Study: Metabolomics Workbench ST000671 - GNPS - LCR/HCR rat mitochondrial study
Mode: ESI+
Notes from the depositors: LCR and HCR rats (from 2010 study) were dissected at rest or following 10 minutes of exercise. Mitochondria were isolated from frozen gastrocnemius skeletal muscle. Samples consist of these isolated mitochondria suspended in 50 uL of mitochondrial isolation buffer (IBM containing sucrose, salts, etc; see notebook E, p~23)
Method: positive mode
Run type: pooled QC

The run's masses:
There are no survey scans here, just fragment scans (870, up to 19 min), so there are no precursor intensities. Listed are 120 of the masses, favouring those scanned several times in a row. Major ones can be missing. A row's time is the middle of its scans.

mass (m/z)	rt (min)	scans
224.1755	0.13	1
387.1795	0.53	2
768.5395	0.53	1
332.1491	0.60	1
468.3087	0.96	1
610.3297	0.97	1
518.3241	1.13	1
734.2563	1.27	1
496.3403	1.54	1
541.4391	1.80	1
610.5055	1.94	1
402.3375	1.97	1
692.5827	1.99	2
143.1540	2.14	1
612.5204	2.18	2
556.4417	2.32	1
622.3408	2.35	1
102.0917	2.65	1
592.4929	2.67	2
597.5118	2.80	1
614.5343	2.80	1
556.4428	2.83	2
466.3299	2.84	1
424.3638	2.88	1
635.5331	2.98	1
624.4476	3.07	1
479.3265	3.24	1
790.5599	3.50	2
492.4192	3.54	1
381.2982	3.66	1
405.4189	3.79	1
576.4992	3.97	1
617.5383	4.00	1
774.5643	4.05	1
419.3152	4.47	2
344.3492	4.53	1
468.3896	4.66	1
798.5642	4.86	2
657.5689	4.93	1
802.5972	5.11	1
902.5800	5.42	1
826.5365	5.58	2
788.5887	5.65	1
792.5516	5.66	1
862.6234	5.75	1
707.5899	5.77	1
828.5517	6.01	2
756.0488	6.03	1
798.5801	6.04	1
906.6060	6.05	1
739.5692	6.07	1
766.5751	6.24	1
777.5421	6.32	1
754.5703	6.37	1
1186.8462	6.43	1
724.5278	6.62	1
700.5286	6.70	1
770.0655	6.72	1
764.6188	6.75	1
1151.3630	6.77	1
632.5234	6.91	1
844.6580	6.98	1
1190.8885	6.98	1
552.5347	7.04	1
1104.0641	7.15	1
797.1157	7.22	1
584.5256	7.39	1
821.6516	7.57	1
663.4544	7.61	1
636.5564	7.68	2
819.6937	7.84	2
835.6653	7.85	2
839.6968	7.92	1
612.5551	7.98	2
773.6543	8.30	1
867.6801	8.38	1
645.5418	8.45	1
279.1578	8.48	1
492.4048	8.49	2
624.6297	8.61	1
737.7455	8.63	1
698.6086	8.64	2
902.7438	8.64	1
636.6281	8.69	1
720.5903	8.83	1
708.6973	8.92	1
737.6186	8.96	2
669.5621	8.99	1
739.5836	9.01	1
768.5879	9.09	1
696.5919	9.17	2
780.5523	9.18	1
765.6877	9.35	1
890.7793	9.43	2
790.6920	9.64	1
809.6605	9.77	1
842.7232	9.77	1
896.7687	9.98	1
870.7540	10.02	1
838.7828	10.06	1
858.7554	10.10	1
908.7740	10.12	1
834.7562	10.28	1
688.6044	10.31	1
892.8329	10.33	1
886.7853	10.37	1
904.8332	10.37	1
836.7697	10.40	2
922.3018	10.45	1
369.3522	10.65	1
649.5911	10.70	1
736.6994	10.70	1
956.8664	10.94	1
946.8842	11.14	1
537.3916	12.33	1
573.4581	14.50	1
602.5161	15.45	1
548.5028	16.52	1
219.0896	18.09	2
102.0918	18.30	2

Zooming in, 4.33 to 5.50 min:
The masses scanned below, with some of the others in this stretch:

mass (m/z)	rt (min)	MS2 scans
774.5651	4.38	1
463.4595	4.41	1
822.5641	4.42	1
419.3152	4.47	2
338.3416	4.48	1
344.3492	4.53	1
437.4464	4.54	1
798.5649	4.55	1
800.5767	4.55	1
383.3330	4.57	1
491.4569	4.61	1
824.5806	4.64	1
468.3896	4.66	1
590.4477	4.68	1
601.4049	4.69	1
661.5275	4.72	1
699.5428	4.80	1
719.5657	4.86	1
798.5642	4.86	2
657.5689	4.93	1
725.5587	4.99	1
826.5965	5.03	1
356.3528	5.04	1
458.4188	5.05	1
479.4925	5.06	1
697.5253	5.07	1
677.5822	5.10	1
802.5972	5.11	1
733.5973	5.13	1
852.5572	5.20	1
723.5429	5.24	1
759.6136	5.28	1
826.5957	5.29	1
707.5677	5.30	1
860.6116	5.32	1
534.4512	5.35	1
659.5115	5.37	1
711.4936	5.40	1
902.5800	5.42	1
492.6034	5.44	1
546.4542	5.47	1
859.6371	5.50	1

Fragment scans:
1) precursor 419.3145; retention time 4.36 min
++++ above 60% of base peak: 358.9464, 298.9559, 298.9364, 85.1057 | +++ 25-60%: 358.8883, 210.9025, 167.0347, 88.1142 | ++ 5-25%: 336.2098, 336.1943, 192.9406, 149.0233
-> Ion formula probably C26H43O4+.

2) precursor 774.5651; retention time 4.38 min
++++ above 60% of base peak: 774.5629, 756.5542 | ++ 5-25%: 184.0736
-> Probably PC 34:2;O, C42H80NO9P, as [M+H]+.
Peak assignments: 184.0736 C5H15NO4P+ | 756.5542 C42H79NO8P+ loss of H2O | 774.5629 C42H81NO9P+ (precursor)

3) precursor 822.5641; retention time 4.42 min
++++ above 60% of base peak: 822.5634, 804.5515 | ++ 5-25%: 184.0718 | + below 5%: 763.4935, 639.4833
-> Probably PC 38:6;O, C46H80NO9P, as [M+H]+.
Peak assignments: 804.5515 C46H79NO8P+ loss of H2O | 822.5634 C46H81NO9P+ (precursor)

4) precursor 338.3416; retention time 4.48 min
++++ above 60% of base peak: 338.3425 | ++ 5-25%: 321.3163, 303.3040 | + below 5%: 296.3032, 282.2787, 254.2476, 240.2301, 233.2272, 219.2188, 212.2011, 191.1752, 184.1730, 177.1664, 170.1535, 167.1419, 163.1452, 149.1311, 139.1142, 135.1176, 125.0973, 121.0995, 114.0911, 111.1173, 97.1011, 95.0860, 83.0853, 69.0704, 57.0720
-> The ion is C22H44NO+.
Peak assignments: 69.0704 C5H9+ | 83.0853 C6H11+ | 95.0860 C7H11+ | 97.1011 C7H13+ | 135.1176 C10H15+ | 170.1535 C10H20NO+ loss of C12H24 | 254.2476 C16H32NO+ loss of C6H12 | 282.2787 C18H36NO+ loss of C4H8 | 303.3040 C22H39+ loss of H2O + NH3 | 321.3163 C22H41O+ loss of NH3 | 338.3425 C22H44NO+ (precursor)

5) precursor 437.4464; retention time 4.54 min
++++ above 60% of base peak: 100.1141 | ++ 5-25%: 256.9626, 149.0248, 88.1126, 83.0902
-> The ion is C28H57N2O+. A better scan would help confirm this.

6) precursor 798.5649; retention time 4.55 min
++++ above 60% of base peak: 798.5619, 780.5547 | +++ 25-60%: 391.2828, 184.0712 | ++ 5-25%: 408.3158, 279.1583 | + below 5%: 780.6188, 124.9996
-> Likely formula C44H80NO9P ([M+H]+, ion C44H81NO9P+). Likely class: Glycerophospholipids.
Peak assignments: 124.9996 C2H6O4P+ | 279.1583 C16H23O4+ | 391.2828 C24H39O4+ | 780.5547 C44H79NO8P+ loss of H2O | 798.5619 C44H81NO9P+ (precursor)

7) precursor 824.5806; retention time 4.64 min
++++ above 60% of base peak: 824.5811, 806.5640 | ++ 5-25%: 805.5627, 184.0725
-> Ion formula probably C46H83NO9P+. A better scan would help confirm this.

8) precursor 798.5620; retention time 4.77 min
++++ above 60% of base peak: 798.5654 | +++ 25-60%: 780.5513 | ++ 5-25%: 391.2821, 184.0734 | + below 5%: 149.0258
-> Likely formula C44H80NO9P ([M+H]+, ion C44H81NO9P+). Likely class: Glycerophospholipids.
Peak assignments: 184.0734 C5H15NO4P+ | 780.5513 C44H79NO8P+ loss of H2O | 798.5654 C44H81NO9P+ (precursor)

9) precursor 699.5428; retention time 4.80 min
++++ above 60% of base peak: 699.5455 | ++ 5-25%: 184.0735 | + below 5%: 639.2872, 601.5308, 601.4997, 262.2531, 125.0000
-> Fragments are those of a sphingomyelin. Mass fits SM 34:3;O2, C39H75N2O6P, as [M+H]+. Sum composition; the individual chains are not resolved.
Peak assignments: 184.0735 C5H15NO4P+ | 262.2531 C18H32N+ | 699.5455 C39H76N2O6P+ (precursor)

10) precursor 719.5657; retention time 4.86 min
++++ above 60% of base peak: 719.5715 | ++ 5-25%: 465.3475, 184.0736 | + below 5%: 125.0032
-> Likely formula C39H79N2O7P ([M+H]+, ion C39H80N2O7P+).
Peak assignments: 184.0736 C5H15NO4P+ | 465.3475 C23H50N2O5P+ | 719.5715 C39H80N2O7P+ (precursor)

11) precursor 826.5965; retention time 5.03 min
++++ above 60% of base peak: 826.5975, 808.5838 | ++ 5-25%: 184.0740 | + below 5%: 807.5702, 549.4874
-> Likely formula C46H84NO9P ([M+H]+, ion C46H85NO9P+).
Peak assignments: 184.0740 C5H15NO4P+ | 549.4874 C35H65O4+ | 808.5838 C46H83NO8P+ loss of H2O | 826.5975 C46H85NO9P+ (precursor)

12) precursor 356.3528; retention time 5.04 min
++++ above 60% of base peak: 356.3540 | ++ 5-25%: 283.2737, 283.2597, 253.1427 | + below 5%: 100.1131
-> Likely formula C22H45NO2 ([M+H]+, ion C22H46NO2+).

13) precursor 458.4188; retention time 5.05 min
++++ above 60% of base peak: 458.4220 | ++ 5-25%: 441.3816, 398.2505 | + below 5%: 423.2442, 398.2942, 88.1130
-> Ion formula probably C27H56NO4+. A better scan would help confirm this.

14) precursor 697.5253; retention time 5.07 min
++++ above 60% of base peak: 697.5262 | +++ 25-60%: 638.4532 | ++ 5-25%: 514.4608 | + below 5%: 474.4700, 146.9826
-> Lipid SM 32:1;O2 (C37H75N2O6P, [M+Na]+); chains and positions are not fixed.
Peak assignments: 638.4532 C34H66NNaO6P+ loss of C3H9N | 697.5262 C37H75N2NaO6P+ (precursor)

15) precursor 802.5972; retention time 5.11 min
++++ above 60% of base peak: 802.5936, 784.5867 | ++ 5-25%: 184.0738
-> A weak lead: PC 36:2;O, C44H84NO9P, [M+H]+. A better scan would help confirm this.
Peak assignments: 184.0738 C5H15NO4P+ | 784.5867 C44H83NO8P+ loss of H2O | 802.5936 C44H85NO9P+ (precursor)

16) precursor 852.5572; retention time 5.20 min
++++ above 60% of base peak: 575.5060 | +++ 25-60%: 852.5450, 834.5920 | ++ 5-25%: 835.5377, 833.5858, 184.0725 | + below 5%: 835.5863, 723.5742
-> [M+NH4]+ of PI 34:2, C43H79O13P (rule-based lipid annotation).
Peak assignments: 575.5060 C37H67O4+ | 835.5377 C43H80O13P+ loss of NH3

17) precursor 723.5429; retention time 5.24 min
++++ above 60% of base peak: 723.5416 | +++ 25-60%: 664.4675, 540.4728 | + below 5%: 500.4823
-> A weak lead: SM 34:2;O2, C39H77N2O6P, [M+Na]+.
Peak assignments: 664.4675 C36H68NNaO6P+ loss of C3H9N | 723.5416 C39H77N2NaO6P+ (precursor)

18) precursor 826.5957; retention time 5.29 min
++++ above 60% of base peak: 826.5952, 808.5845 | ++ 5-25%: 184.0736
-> A weak lead: PC 38:4;O, C46H84NO9P, [M+H]+. A better scan would help confirm this.
Peak assignments: 184.0736 C5H15NO4P+ | 808.5845 C46H83NO8P+ loss of H2O | 826.5952 C46H85NO9P+ (precursor)

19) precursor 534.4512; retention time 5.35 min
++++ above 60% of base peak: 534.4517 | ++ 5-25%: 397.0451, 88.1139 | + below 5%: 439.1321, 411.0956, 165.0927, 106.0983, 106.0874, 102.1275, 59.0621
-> Fragments with one fitting formula: 106.0983 C3H12N3O+, 106.0874 C4H12NO2+, 102.1275 C6H16N+.

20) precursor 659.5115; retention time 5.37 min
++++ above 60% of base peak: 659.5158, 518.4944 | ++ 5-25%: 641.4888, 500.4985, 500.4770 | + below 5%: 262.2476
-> A weak lead: PE-Cer 34:2;O2, C36H71N2O6P, [M+H]+.
Peak assignments: 518.4944 C34H64NO2+ loss of C2H8NO4P | 659.5158 C36H72N2O6P+ (precursor)

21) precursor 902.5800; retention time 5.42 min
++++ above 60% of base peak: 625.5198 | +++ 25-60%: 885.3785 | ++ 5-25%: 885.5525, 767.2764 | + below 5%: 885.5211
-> phosphatidylinositol; PI 38:5; C47H81O13P; [M+NH4]+.
Peak assignments: 885.5525 C47H82O13P+ loss of NH3

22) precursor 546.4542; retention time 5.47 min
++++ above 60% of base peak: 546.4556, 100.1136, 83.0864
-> Ion formula probably C34H60NO4+. A better scan would help confirm this.

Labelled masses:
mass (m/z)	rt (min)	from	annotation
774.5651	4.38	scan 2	likely PC 34:2;O, C42H80NO9P [M+H]+
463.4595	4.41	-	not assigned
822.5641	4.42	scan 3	likely PC 38:6;O, C46H80NO9P [M+H]+
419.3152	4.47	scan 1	tentatively C26H43O4+
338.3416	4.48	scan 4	C22H44NO+
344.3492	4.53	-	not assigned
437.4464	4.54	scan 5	probably C28H57N2O+
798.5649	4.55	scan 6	probably C44H80NO9P [M+H]+
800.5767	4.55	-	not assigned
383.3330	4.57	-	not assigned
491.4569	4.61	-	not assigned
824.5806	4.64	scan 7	tentatively C46H83NO9P+
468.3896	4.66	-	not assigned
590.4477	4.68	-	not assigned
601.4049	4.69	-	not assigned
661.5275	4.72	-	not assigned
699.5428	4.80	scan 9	SM 34:3;O2, C39H75N2O6P [M+H]+
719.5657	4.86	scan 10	probably C39H79N2O7P [M+H]+
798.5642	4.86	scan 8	probably C44H80NO9P [M+H]+
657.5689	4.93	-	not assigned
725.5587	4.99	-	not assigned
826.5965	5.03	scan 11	probably C46H84NO9P [M+H]+
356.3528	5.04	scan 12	probably C22H45NO2 [M+H]+
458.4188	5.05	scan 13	tentatively C27H56NO4+
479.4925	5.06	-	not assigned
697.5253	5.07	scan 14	SM 32:1;O2, C37H75N2O6P [M+Na]+
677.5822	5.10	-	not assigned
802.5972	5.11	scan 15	tentatively PC 36:2;O, C44H84NO9P [M+H]+
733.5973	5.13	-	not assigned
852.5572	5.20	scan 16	PI 34:2, C43H79O13P [M+NH4]+
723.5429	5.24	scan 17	tentatively SM 34:2;O2, C39H77N2O6P [M+Na]+
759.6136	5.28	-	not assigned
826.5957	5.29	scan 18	tentatively PC 38:4;O, C46H84NO9P [M+H]+
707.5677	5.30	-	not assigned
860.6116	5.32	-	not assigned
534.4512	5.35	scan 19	not assigned
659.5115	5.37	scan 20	tentatively PE-Cer 34:2;O2, C36H71N2O6P [M+H]+
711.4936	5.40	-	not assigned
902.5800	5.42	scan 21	PI 38:5, C47H81O13P [M+NH4]+
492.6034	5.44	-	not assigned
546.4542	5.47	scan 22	tentatively C34H60NO4+
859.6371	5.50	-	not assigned